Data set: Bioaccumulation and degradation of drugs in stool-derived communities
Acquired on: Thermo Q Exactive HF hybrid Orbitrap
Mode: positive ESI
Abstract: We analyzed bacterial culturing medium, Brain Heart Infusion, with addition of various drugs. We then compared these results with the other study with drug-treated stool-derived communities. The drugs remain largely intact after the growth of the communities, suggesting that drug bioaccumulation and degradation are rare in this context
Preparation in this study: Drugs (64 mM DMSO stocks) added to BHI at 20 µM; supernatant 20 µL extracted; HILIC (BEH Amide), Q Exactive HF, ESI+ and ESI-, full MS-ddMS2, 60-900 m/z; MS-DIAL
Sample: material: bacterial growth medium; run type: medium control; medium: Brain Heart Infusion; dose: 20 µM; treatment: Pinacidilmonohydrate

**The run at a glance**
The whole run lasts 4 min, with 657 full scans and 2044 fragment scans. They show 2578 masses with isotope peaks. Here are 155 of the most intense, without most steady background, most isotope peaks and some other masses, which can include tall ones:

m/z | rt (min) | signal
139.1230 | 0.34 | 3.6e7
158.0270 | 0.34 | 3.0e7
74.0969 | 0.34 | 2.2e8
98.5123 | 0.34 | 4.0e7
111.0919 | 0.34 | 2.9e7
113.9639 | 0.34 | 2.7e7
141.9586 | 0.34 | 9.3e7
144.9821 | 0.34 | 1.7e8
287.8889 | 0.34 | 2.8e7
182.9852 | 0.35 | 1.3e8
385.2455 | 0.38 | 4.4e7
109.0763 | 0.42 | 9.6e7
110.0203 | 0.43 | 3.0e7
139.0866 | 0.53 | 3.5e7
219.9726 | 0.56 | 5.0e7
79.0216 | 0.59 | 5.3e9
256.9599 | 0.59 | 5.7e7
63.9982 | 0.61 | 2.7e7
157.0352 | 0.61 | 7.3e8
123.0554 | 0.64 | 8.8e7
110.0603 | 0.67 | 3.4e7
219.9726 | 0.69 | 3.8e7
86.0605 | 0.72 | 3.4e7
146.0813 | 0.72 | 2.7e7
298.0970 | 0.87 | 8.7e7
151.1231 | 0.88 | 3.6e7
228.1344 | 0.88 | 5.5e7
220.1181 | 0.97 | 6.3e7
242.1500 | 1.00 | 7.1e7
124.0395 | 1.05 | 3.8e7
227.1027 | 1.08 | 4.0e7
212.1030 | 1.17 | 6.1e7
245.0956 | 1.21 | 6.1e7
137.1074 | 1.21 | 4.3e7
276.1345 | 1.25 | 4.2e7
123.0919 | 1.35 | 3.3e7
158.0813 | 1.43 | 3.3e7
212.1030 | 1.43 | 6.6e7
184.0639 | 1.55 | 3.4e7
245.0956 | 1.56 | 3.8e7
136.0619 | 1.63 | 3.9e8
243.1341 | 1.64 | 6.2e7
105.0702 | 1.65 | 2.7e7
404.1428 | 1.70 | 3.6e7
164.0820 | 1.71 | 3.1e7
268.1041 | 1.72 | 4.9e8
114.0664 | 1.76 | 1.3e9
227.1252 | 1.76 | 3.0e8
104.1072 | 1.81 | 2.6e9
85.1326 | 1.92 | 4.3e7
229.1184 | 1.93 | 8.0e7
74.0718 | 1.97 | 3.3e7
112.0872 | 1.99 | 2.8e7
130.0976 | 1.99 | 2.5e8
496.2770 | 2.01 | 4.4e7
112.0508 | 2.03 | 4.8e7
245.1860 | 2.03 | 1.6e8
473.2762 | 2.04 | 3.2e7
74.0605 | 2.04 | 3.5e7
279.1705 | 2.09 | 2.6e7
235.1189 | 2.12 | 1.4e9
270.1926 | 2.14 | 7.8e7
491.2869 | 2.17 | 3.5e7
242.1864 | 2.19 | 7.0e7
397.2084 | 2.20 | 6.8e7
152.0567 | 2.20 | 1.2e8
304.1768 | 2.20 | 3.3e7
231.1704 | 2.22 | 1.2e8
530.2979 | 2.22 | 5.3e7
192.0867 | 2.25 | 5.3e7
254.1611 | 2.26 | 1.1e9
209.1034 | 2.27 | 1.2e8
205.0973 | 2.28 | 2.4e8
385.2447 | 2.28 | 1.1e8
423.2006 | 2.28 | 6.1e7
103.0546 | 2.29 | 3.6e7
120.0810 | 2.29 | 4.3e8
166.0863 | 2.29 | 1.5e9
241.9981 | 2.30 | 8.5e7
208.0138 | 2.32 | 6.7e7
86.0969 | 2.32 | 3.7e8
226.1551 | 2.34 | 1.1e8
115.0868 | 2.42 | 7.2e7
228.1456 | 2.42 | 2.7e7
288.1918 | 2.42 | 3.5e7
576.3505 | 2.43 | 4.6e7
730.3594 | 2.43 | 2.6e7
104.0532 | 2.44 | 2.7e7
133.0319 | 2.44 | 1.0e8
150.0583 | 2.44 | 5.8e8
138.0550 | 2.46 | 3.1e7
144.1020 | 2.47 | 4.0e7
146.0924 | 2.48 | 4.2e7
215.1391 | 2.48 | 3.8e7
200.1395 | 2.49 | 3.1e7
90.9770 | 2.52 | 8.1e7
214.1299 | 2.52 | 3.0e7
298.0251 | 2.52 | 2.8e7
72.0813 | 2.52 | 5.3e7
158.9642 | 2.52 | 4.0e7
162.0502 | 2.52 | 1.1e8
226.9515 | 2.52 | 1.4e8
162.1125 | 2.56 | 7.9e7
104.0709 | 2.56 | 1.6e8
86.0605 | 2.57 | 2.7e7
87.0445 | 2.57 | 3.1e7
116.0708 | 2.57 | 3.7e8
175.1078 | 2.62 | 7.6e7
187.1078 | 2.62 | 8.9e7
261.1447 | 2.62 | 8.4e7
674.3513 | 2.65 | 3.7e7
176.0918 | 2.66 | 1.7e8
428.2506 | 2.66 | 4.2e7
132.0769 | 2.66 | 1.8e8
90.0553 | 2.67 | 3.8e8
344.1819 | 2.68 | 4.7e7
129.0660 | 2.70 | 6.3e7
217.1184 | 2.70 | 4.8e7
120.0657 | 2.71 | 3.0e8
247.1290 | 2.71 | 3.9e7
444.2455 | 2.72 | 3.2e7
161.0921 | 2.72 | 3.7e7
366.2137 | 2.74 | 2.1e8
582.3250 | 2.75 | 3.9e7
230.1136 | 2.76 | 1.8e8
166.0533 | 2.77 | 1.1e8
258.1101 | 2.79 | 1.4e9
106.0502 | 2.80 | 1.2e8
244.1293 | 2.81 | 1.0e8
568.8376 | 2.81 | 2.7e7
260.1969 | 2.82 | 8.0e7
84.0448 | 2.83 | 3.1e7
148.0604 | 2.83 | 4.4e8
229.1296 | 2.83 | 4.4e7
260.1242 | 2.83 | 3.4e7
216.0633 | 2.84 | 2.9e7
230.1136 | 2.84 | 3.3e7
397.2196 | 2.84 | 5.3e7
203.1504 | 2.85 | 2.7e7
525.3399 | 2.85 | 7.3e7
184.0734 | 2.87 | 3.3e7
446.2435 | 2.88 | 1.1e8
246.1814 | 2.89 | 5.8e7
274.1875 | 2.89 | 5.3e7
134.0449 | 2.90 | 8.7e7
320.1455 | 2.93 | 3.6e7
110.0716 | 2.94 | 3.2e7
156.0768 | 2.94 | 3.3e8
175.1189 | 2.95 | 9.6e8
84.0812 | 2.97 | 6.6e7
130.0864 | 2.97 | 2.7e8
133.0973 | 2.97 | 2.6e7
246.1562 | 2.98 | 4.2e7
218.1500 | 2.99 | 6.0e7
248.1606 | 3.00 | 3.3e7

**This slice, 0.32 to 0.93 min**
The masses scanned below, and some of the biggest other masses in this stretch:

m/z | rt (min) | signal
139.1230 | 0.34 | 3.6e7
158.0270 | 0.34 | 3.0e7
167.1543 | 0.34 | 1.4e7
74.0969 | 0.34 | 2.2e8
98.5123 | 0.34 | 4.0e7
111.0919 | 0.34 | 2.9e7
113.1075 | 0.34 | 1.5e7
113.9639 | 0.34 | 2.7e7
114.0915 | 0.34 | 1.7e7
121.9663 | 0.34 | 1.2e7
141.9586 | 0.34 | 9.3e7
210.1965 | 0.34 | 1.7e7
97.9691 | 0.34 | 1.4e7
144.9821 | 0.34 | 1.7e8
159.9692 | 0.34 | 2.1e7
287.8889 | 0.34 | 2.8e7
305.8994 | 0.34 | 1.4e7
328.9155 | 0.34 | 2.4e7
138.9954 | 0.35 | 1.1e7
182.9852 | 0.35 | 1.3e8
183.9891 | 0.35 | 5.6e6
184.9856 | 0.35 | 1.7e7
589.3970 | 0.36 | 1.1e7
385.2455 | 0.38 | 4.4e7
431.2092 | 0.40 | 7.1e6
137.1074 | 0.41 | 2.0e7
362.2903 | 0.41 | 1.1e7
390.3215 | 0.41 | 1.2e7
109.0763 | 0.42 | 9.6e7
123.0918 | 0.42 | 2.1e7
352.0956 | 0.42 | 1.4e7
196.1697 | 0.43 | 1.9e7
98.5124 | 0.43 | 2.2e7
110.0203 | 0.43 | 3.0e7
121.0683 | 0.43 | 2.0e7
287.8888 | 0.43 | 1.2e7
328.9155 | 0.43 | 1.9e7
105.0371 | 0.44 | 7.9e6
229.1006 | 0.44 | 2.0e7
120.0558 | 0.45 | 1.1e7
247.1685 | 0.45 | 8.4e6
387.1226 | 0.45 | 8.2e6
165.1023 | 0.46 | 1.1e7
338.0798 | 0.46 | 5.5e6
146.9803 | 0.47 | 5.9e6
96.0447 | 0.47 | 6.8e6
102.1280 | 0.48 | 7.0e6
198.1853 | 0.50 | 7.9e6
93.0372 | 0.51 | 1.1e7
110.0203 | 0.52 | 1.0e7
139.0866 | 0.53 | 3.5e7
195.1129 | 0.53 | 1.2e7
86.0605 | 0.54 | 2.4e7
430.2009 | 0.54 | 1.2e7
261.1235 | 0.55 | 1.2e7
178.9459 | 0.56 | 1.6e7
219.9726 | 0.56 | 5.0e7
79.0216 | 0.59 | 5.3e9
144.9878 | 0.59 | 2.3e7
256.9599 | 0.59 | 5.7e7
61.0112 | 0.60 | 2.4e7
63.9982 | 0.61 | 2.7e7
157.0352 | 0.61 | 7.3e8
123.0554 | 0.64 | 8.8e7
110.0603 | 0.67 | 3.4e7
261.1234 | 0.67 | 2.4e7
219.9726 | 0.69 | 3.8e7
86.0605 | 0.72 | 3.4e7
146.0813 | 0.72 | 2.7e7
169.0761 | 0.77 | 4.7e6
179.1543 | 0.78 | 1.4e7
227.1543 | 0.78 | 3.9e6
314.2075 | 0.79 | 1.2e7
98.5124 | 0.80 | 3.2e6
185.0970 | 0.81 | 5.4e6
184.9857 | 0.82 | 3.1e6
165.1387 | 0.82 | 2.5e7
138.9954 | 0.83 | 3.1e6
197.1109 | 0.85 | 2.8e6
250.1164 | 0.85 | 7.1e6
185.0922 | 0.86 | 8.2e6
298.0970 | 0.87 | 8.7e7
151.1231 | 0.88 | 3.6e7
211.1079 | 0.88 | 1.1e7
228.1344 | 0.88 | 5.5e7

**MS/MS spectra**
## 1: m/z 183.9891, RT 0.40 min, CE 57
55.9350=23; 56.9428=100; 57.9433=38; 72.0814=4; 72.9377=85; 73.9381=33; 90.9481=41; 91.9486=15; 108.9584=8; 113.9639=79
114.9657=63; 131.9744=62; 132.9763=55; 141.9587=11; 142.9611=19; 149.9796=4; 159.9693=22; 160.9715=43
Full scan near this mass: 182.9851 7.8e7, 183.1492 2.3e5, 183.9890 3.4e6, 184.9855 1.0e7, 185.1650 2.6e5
Likely inorganic or metal-containing ion. Confidence 0.80.

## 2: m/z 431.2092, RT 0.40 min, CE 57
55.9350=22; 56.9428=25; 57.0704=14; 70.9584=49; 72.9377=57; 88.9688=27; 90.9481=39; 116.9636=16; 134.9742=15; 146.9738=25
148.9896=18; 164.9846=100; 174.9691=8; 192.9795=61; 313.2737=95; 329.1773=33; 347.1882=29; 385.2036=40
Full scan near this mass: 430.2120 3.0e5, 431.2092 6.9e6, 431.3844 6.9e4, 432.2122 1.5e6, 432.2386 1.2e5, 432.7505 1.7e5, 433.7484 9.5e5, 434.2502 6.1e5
Precursor loses CH2O2 to 385.2036. By mass alone: 57.0704 C4H9+.

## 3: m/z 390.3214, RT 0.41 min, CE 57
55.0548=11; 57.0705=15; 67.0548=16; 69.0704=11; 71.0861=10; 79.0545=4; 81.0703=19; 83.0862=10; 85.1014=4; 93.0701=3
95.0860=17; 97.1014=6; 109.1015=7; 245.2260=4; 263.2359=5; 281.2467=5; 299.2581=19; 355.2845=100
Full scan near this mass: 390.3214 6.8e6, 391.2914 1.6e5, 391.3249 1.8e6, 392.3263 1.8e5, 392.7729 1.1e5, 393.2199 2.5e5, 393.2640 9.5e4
Precursor loses H2O + NH3 to 355.2845, C3H9NO2 to 299.2581. Assigned product ions: 355.2845 C21H39O4+, 299.2581 C18H35O3+, 95.0860 C7H11+, 81.0703 C6H9+. Tentatively the lipid MG 18:1;O (C21H40O5, [M+NH4]+). Confidence 0.69.

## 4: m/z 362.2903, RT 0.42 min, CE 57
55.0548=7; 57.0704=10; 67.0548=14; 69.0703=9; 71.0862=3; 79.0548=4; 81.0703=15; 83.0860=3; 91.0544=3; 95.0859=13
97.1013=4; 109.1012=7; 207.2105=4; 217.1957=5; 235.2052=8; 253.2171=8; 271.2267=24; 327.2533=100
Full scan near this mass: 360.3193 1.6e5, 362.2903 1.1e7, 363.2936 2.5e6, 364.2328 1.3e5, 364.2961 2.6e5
Peaks explained: 327.2533 C19H35O4+, 271.2267 C16H31O3+, 81.0703 C6H9+. Ion C19H40NO5+, likely [M+NH4]+ of C19H36O5; structure open. Confidence 0.95.

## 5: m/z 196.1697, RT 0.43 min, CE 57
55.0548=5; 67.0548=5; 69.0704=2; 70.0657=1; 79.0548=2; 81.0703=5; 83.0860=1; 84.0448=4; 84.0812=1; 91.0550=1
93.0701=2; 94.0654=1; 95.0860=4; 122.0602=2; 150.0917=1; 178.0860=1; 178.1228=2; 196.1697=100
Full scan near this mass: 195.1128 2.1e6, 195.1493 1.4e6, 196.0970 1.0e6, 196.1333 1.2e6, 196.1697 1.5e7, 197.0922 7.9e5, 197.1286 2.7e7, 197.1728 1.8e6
Fragment formulas: 95.0860 C7H11+, 84.0448 C4H6NO+, 81.0703 C6H9+, 79.0548 C6H7+, 67.0548 C5H7+, 55.0548 C4H7+. Ion C12H22NO+, likely [M+H]+ of C12H21NO; structure open. Confidence 0.72.
Candidates for C12H21NO [M+H]+, with the chance of each:
5-[(E)-oct-1-enyl]pyrrolidin-2-one, CCCCCCC=CC1CCC(=O)N1 0.16
none of these 0.84

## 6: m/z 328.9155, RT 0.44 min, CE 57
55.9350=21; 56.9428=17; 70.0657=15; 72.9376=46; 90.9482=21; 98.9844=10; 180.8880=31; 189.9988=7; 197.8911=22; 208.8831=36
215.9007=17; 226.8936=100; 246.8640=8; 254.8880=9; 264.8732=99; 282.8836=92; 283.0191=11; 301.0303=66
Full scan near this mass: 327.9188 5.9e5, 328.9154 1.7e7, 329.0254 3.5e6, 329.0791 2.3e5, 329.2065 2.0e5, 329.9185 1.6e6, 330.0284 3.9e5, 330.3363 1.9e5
Likely inorganic or metal-containing ion. Confidence 0.80.

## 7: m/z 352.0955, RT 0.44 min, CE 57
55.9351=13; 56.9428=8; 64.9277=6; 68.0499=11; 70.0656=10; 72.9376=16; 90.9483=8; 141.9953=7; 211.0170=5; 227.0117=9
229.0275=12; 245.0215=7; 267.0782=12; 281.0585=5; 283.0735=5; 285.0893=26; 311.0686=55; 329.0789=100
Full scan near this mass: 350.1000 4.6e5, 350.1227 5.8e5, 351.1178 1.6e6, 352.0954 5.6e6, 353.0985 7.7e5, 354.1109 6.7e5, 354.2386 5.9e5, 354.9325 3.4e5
Likely iron adduct ion: FeC14H22N3O4+. Confidence 0.87.

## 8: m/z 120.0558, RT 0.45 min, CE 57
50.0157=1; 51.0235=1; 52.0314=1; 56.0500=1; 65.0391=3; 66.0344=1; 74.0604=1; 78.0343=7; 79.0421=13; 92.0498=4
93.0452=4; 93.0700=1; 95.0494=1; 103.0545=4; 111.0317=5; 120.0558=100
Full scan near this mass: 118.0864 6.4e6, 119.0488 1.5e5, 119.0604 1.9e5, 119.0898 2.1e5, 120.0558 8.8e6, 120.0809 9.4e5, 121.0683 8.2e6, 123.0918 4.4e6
Assigned product ions: 93.0452 C5H5N2+, 78.0343 C5H4N+. Ion C6H6N3+, likely [M+H]+ of C6H5N3; structure open. Confidence 0.99. Class: Pyridines and derivatives.
Candidates for C6H5N3 [M+H]+, with the chance of each:
Benzotriazole, c1ccc2n[nH]nc2c1 0.26
N'-pyridin-4-ylmethanediimine, N=C=Nc1ccncc1 0.04
none of these 0.70

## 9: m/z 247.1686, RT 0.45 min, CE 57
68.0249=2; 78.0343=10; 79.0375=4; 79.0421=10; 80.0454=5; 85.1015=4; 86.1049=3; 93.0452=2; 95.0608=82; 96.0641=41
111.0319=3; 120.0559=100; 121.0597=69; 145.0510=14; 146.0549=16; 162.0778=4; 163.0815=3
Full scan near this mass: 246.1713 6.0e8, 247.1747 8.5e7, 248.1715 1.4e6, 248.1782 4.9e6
By mass alone: 145.0510 C7H5N4+, 120.0559 C6H6N3+. The spectrum may be mixed.

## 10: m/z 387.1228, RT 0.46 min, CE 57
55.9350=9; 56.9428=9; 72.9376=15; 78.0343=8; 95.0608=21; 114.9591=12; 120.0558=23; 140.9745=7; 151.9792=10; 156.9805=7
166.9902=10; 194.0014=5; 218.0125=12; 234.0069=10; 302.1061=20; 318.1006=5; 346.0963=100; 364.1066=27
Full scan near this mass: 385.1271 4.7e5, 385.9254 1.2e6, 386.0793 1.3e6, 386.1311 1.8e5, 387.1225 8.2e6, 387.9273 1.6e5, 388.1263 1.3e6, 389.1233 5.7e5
By mass alone: 120.0558 C6H6N3+, 95.0608 C5H7N2+, 78.0343 C5H4N+.

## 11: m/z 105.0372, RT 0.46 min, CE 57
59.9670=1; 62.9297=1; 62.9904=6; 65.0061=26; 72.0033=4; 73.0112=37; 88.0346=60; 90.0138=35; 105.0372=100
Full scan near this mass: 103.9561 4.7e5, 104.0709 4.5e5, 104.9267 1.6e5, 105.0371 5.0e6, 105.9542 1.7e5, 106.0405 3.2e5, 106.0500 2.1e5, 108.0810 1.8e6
Precursor loses CH4O to 73.0112, C3H6 to 62.9904. Peaks explained: 73.0112 C3H5S+, 65.0061 CH5OS+. Ion C4H9OS+, likely [M+H]+ of C4H8OS; structure open. Confidence 0.90.

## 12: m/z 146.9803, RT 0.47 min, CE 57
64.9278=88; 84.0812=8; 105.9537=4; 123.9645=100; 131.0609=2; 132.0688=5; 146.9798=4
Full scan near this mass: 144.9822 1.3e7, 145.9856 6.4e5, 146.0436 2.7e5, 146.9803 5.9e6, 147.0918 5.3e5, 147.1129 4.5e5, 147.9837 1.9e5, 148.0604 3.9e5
Likely inorganic or metal-containing ion. Confidence 0.80.

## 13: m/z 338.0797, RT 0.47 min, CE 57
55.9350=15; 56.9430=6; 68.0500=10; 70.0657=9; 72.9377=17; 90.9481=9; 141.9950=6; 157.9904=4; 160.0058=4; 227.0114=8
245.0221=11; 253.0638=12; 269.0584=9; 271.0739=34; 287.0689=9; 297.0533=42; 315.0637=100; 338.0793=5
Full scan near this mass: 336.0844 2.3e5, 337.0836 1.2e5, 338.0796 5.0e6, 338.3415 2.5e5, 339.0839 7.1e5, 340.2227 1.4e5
Likely iron adduct ion: FeC13H20N3O4+. Confidence 0.77.

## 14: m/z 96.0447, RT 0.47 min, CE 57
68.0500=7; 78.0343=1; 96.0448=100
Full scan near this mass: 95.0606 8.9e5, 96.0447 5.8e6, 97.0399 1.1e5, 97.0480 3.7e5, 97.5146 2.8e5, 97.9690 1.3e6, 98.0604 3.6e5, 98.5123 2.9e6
Precursor loses H2O to 78.0343, CO to 68.0500. Assigned product ions: 78.0343 C5H4N+, 68.0500 C4H6N+. [M+H]+ of C5H5NO; best candidate, uncertain: 3-hydroxypyridine, Oc1cccnc1. Confidence 0.52.
Candidates for C5H5NO [M+H]+, with the chance of each:
3-hydroxypyridine, Oc1cccnc1 0.52
4-Pyridinol, O=c1cc[nH]cc1 0.10
none of these 0.38

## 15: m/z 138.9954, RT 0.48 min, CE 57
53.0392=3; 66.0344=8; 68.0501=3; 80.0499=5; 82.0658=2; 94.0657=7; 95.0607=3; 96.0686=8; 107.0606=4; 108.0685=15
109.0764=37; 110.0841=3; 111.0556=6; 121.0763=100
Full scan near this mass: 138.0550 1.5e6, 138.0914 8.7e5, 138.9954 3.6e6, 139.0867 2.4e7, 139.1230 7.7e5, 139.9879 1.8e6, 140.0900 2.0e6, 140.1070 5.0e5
Unknown. The spectrum may be mixed.

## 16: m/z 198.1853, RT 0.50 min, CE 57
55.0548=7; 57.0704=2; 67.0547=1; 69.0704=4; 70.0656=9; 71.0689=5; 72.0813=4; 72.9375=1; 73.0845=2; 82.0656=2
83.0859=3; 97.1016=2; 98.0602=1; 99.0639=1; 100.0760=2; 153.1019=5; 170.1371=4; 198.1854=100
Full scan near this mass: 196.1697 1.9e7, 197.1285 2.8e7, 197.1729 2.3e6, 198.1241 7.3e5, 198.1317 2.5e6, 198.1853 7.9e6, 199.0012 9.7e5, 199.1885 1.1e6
Peaks explained: 70.0656 C4H8N+, 55.0548 C4H7+. [M+H]+ of C12H23NO; best candidate, uncertain: Azacyclotridecan-2-one, O=C1CCCCCCCCCCCN1. Confidence 0.59.
Candidates, with the chance of each:
Azacyclotridecan-2-one, O=C1CCCCCCCCCCCN1 as [M+H]+ 0.59
5-aminododecanoic acid, CCCCCCCC(N)CCCC(=O)O as [M+H-H2O]+ 0.03
none of these 0.38

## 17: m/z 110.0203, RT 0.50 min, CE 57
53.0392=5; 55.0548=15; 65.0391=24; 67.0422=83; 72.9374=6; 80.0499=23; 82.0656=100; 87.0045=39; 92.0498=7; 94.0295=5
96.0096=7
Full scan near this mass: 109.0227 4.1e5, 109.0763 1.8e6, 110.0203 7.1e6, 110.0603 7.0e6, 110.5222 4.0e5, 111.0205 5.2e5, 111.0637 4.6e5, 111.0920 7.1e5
Likely inorganic or metal-containing ion. This scan alone may not settle the call. Confidence 0.90. The spectrum may be mixed.

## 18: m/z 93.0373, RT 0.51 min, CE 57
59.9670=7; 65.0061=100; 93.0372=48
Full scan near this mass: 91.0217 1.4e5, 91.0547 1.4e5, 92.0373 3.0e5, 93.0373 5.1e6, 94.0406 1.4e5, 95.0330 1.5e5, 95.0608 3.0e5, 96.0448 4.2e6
Precursor loses C2H4 to 65.0061. [M+H]+ of C3H8OS; best candidate, uncertain: 1-methylsulfinylethane, CCS(C)=O. Confidence 0.51.
Candidates for C3H8OS [M+H]+, with the chance of each:
1-methylsulfinylethane, CCS(C)=O 0.51
none of these 0.49

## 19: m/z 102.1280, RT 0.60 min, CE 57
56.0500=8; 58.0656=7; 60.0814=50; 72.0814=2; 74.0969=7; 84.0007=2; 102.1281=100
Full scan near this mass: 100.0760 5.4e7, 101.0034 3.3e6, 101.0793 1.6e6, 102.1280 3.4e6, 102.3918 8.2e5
Assigned ions: 74.0969 C4H12N+, 72.0814 C4H10N+, 60.0814 C3H10N+, 58.0656 C3H8N+. Ion formula C6H16N+; adduct and structure open. Confidence 1.00. Class: Organonitrogen compounds.

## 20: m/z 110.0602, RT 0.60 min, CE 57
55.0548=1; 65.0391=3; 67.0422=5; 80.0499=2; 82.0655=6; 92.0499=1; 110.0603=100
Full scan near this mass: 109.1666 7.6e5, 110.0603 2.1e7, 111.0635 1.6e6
Assigned product ions: 82.0655 C5H8N+, 65.0391 C5H5+. Ion C6H8NO+, likely [M+H]+ of C6H7NO; structure open. Confidence 0.97. Class: Pyridines and derivatives.
Candidates for C6H7NO [M+H]+, with the chance of each:
3-Hydroxy-2-methylpyridine, Cc1ncccc1O 0.28
6-Methyl-3-hydroxypyridine, Cc1ccc(O)cn1 0.04
none of these 0.68

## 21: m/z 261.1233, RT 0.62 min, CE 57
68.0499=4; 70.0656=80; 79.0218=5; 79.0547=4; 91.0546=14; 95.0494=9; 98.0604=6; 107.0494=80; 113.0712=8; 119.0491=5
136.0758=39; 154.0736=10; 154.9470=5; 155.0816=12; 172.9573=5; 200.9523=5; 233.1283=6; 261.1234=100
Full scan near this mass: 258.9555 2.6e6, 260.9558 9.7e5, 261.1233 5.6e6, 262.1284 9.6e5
Assigned product ions: 136.0758 C8H10NO+, 107.0494 C7H7O+, 91.0546 C7H7+, 70.0656 C4H8N+. Level 3: C14H16N2O3 | [M+H]+ | cyclo(tyrosyl-prolyl) or isomer | O=C1C(Cc2ccc(O)cc2)N=C(O)C2CCCN12. Compound class: Carboxylic acids and derivatives.

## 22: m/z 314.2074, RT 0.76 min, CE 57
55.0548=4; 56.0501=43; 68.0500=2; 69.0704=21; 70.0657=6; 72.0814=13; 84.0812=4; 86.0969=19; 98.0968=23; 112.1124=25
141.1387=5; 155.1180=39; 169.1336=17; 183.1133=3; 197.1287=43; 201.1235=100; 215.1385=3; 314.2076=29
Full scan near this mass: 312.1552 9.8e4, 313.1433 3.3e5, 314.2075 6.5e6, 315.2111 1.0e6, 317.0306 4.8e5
Assigned ions: 201.1235 C9H17N2O3+, 56.0501 C3H6N+. Ion C15H28N3O4+, likely [M+H]+ of C15H27N3O4; structure open. Confidence 0.79. Class: Carboxylic acids and derivatives.

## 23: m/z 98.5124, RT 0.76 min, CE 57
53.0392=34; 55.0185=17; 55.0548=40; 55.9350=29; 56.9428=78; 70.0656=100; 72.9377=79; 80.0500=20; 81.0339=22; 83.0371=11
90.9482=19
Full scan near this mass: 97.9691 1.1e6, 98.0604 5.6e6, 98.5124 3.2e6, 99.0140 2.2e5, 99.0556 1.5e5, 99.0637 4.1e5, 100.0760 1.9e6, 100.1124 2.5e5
No confident match or formula. The spectrum may be mixed.

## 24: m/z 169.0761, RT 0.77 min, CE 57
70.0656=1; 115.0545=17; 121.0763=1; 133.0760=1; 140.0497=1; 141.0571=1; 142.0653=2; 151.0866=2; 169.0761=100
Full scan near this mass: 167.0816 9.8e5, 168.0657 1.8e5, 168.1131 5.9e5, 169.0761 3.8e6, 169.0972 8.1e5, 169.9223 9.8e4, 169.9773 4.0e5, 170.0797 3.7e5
Precursor loses HCN to 142.0653. Assigned ions: 142.0653 C10H8N+, 115.0545 C9H7+. [M+H]+ of C11H8N2; a weak lead is Norharman, c1ccc2c(c1)[nH]c1cnccc12 or something close to it. Confidence 0.54. Class: Indoles and derivatives.
Candidates for C11H8N2 [M+H]+, with the chance of each:
Norharman, c1ccc2c(c1)[nH]c1cnccc12 0.38
5-Carboline, c1ccc2c(c1)[nH]c1ccncc12 0.04
none of these 0.58

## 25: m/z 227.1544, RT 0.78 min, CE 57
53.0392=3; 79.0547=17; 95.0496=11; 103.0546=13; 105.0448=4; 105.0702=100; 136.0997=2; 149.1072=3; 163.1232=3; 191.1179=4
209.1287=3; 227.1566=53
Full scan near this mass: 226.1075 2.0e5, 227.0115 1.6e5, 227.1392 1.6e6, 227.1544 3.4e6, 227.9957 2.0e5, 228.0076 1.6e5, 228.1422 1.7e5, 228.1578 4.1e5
By mass alone: 105.0702 C8H9+, 103.0546 C8H7+, 79.0547 C6H7+.

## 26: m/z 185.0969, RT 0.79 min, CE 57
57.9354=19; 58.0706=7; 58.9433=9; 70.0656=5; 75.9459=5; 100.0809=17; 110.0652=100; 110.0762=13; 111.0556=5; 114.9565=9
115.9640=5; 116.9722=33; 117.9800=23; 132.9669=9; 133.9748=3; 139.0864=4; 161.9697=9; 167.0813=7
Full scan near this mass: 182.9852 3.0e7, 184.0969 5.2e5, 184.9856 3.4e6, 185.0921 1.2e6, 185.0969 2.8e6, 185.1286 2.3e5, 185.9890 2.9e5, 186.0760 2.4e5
Precursor loses C2H5NO2 to 110.0652. The spectrum may be mixed.

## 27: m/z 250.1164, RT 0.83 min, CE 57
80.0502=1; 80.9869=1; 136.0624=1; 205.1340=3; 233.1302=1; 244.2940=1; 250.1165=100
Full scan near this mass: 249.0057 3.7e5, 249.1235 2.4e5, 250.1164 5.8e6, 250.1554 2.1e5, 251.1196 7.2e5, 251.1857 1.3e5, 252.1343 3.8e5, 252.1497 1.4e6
Ion formula C10H17N3NaO3+; adduct and structure open. This ion alone may not settle the call.

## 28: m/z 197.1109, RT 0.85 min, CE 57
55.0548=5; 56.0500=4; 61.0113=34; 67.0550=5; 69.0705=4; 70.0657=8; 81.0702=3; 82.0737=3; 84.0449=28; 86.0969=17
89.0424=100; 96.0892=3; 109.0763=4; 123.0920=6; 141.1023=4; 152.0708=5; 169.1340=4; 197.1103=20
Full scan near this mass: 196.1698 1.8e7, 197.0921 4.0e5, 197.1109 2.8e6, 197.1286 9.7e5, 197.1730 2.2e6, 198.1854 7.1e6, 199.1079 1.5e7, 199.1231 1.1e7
Assigned product ions: 89.0424 C4H9S+, 86.0969 C5H12N+, 70.0657 C4H8N+, 61.0113 C2H5S+. Best ion formula, uncertain: C10H17N2S+. Confidence 0.59. The spectrum may be mixed.

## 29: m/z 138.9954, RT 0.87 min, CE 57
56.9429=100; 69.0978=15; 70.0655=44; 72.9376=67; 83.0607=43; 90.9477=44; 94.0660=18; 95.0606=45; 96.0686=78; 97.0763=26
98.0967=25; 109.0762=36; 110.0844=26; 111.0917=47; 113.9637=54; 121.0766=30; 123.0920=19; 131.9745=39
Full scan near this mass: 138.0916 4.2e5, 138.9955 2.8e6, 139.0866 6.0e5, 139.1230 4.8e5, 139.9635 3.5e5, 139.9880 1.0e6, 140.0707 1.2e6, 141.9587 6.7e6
Likely inorganic or metal-containing ion. Confidence 0.80.

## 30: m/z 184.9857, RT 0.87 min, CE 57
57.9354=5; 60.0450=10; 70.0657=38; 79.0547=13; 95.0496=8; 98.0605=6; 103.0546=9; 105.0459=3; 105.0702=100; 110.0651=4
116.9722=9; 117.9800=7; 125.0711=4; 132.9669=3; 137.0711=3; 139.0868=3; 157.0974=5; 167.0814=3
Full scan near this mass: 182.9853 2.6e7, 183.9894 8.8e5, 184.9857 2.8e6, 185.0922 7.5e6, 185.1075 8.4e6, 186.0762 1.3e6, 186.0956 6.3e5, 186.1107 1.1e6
Likely inorganic or metal-containing ion. This scan alone may not settle the call. Confidence 0.78. The spectrum may be mixed.

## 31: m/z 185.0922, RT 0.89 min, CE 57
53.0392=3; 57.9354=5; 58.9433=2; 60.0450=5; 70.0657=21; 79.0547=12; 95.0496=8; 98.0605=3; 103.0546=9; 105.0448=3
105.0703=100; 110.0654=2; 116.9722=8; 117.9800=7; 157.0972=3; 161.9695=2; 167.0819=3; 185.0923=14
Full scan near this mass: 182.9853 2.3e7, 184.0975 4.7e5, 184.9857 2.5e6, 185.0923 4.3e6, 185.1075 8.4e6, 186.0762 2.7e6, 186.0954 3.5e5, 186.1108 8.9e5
Assigned product ions: 79.0547 C6H7+, 70.0657 C4H8N+. Ion formula C8H13N2O3+; adduct and structure open. The spectrum may be mixed.

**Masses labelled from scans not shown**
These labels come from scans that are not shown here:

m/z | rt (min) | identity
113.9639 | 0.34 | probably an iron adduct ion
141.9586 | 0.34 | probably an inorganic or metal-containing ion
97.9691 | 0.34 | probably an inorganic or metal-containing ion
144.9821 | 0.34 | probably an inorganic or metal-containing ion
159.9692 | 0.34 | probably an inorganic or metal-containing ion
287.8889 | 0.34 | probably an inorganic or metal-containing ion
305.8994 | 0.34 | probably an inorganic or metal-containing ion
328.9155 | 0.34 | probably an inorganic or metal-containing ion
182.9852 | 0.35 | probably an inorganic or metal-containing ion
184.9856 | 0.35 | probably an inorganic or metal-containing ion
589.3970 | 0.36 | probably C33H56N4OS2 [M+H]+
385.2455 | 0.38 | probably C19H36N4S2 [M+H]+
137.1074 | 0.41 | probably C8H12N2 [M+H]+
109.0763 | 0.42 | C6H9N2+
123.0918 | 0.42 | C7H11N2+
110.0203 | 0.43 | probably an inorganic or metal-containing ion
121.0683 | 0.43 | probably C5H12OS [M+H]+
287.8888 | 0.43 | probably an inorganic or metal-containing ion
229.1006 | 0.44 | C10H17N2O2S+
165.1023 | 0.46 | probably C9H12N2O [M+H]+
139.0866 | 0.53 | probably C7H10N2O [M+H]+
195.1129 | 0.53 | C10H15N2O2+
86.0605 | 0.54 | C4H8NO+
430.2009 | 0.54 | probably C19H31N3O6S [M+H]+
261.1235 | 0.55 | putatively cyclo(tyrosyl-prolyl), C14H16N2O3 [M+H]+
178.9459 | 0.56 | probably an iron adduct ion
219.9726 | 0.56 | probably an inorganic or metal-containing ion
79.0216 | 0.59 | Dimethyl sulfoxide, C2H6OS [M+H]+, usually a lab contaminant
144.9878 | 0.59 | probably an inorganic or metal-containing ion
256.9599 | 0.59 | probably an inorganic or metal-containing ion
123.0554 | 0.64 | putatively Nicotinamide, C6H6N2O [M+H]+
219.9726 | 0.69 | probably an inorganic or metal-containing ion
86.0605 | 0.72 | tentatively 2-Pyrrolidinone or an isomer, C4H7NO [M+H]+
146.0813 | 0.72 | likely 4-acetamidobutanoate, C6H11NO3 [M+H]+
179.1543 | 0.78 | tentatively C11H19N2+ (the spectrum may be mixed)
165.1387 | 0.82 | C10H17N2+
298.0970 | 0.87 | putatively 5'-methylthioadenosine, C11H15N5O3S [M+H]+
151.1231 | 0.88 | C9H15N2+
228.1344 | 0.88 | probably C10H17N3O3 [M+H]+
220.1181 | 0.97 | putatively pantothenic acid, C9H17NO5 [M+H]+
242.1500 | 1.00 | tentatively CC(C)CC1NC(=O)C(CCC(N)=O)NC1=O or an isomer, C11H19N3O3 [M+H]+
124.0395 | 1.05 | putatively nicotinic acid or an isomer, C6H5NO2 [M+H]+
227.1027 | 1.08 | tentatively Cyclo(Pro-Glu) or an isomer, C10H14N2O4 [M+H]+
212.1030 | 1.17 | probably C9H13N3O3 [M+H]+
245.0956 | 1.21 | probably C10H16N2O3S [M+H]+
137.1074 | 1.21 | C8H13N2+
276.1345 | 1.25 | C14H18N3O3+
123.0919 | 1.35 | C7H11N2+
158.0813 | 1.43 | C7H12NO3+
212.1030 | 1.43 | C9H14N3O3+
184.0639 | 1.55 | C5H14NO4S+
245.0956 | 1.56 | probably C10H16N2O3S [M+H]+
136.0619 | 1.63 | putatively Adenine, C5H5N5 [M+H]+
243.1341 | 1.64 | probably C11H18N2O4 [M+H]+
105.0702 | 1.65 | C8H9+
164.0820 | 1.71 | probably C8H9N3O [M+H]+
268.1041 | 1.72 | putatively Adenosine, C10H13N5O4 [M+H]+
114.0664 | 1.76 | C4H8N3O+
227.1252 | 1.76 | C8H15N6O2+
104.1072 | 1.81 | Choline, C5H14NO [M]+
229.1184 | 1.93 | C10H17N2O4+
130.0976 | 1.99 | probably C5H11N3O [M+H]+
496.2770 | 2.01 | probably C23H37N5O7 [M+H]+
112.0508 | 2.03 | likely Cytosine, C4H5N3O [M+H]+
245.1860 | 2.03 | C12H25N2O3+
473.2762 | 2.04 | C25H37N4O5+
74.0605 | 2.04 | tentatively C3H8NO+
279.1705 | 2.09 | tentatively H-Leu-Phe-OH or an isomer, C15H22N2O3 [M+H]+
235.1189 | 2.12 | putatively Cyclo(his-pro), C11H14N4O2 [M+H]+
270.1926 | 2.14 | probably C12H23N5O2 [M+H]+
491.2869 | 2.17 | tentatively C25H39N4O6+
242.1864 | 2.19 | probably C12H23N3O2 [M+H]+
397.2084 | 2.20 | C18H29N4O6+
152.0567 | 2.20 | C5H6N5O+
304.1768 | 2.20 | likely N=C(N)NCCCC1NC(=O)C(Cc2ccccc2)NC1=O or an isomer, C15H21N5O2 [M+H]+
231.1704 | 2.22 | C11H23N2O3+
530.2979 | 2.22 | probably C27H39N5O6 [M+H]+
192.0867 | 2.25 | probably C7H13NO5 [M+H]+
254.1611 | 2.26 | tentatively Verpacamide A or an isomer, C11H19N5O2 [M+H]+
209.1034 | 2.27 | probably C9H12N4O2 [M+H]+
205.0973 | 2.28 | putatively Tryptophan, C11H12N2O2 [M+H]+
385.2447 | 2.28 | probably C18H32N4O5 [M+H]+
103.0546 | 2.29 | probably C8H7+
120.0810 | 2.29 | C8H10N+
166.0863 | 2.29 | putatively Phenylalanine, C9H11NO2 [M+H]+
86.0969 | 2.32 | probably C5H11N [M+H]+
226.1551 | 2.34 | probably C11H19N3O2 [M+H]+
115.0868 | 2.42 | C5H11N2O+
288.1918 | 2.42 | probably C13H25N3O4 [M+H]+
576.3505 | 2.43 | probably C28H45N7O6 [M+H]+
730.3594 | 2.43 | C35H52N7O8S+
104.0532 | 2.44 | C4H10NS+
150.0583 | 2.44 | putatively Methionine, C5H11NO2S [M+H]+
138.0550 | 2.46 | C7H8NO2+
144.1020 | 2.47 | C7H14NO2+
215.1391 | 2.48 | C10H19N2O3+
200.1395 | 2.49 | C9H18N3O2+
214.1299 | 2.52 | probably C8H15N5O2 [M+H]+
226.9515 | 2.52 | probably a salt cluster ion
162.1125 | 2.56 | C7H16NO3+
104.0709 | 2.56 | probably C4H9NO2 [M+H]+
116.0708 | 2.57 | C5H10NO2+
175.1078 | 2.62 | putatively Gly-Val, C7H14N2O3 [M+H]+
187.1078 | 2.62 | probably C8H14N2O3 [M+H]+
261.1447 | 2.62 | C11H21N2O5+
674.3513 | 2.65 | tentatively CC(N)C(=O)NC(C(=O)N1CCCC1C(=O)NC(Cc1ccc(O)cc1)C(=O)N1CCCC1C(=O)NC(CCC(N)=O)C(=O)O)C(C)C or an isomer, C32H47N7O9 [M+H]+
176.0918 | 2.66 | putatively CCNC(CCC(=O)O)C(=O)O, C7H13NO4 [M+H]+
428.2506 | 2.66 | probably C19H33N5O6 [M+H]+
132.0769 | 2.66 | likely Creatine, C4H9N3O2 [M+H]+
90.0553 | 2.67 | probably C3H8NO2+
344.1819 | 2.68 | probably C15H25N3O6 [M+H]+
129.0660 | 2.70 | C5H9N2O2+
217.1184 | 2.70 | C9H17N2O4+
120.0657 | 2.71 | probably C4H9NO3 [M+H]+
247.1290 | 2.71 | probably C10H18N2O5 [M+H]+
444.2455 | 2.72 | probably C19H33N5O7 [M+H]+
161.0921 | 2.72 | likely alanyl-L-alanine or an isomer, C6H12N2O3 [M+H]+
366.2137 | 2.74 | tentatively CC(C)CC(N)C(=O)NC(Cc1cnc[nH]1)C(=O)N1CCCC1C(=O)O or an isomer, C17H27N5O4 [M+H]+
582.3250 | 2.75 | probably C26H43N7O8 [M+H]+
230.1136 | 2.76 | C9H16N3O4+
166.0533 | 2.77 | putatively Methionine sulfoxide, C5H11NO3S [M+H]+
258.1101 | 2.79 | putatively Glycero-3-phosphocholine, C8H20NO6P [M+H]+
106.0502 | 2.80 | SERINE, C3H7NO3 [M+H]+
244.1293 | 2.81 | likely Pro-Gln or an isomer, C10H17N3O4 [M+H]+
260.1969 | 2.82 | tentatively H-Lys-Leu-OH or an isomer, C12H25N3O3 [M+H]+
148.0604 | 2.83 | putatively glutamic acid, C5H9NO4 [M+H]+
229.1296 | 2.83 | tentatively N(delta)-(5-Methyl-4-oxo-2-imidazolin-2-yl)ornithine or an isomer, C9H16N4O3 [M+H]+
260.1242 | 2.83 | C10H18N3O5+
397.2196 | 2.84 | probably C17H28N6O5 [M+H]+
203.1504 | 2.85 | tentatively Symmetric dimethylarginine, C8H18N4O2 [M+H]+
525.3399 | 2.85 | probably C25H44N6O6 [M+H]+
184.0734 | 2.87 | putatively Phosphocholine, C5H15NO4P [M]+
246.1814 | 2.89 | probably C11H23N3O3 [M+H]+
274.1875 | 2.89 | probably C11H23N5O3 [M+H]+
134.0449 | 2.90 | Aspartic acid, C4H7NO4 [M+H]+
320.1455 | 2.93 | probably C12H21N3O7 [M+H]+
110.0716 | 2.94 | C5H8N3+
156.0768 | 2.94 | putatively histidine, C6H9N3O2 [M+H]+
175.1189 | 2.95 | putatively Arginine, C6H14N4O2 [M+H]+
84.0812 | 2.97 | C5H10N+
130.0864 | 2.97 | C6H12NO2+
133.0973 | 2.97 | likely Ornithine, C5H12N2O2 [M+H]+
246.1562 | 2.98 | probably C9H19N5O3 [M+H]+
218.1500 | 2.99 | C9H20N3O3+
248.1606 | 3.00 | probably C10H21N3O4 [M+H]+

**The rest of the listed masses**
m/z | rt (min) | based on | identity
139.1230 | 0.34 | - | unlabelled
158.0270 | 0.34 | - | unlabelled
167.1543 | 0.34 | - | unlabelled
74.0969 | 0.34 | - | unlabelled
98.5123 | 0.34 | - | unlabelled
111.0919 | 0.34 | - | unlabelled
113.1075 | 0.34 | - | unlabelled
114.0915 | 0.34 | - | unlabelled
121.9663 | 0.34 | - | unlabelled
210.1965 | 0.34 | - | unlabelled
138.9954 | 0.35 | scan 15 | unlabelled
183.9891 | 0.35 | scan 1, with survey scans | probably an isotope peak of 182.9852
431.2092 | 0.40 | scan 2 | unlabelled
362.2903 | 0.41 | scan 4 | probably C19H36O5 [M+NH4]+
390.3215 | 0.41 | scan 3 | tentatively MG 18:1;O, C21H40O5 [M+NH4]+
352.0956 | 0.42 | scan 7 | probably an iron adduct ion
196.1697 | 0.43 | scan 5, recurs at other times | probably C12H21NO [M+H]+ (perhaps background, or a peak's tail)
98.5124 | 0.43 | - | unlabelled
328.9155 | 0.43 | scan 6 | probably an inorganic or metal-containing ion
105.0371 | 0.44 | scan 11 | probably C4H8OS [M+H]+
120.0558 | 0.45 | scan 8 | probably C6H5N3 [M+H]+
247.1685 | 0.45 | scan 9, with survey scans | probably an isotope peak of 246.1712
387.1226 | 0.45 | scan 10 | unlabelled
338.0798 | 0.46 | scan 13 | probably an iron adduct ion
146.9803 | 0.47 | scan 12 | probably an inorganic or metal-containing ion
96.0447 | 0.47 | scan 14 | tentatively 3-hydroxypyridine, C5H5NO [M+H]+
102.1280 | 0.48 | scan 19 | C6H16N+
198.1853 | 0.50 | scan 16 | tentatively Azacyclotridecan-2-one, C12H23NO [M+H]+, usually a lab contaminant
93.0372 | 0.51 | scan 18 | tentatively 1-methylsulfinylethane, C3H8OS [M+H]+
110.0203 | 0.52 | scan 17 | probably an inorganic or metal-containing ion
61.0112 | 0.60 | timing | probably [M+H-H2O]+ of the molecule that gives 79.0216 (Dimethyl sulfoxide), usually a lab contaminant
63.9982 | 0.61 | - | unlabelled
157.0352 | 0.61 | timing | probably [2M+H]+ of the molecule that gives 79.0216 (Dimethyl sulfoxide), usually a lab contaminant
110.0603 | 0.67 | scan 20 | probably C6H7NO [M+H]+
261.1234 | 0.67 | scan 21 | tentatively cyclo(tyrosyl-prolyl) or an isomer, C14H16N2O3 [M+H]+
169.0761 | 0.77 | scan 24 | tentatively Norharman or an isomer, C11H8N2 [M+H]+
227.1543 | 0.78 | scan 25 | unlabelled
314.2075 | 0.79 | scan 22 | probably C15H27N3O4 [M+H]+
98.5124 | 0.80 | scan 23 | unlabelled
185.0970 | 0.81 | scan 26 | unlabelled
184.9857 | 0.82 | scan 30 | probably an inorganic or metal-containing ion
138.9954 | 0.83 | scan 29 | probably an inorganic or metal-containing ion
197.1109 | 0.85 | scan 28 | tentatively C10H17N2S+ (the spectrum may be mixed)
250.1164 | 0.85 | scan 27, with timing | probably [M+Na]+ of the molecule that gives 228.1344 (C10H17N3O3)
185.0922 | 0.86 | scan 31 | probably C8H13N2O3+ (the spectrum may be mixed)
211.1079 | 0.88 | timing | probably [M+H-NH3]+ of the molecule that gives 228.1344 (C10H17N3O3)
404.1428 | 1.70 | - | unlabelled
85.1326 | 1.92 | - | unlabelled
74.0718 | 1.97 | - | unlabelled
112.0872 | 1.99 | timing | probably [M+H-H2O]+ of the molecule that gives 130.0976 (C5H11N3O)
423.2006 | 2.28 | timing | probably [M+K]+ of the molecule that gives 385.2447 (C18H32N4O5)
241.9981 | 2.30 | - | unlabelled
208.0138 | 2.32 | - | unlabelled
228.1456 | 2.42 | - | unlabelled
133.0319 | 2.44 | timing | probably [M+H-NH3]+ of the molecule that gives 150.0583 (putatively Methionine)
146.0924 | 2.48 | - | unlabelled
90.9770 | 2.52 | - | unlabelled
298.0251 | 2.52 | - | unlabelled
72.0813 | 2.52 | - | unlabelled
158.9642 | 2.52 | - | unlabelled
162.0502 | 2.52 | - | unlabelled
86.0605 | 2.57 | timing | probably [M+H-H2O]+ of the molecule that gives 104.0709 (C4H9NO2)
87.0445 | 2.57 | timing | probably [M+H-NH3]+ of the molecule that gives 104.0709 (C4H9NO2)
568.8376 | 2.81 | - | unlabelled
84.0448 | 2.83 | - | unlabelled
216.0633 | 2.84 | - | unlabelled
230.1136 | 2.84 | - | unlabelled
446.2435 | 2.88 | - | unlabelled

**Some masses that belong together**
- At 0.59 min, 3 masses probably come from one molecule, Dimethyl sulfoxide (C2H6OS), usually a lab contaminant: 79.0216 [M+H]+, 61.0112 [M+H-H2O]+ and 157.0352 [2M+H]+.
- At 0.88 min, 3 masses probably come from one molecule, C10H17N3O3: 228.1344 [M+H]+, 250.1164 [M+Na]+ and 211.1079 [M+H-NH3]+.
- At 1.99 min, 2 masses probably come from one molecule, C5H11N3O: 130.0976 [M+H]+ and 112.0872 [M+H-H2O]+.
- At 2.28 min, 2 masses probably come from one molecule, C18H32N4O5: 385.2447 [M+H]+ and 423.2006 [M+K]+.
- At 2.44 min, 2 masses probably come from one molecule, putatively Methionine (C5H11NO2S): 150.0583 [M+H]+ and 133.0319 [M+H-NH3]+.
- At 2.56 min, 3 masses probably come from one molecule, C4H9NO2: 104.0709 [M+H]+, 86.0605 [M+H-H2O]+ and 87.0445 [M+H-NH3]+.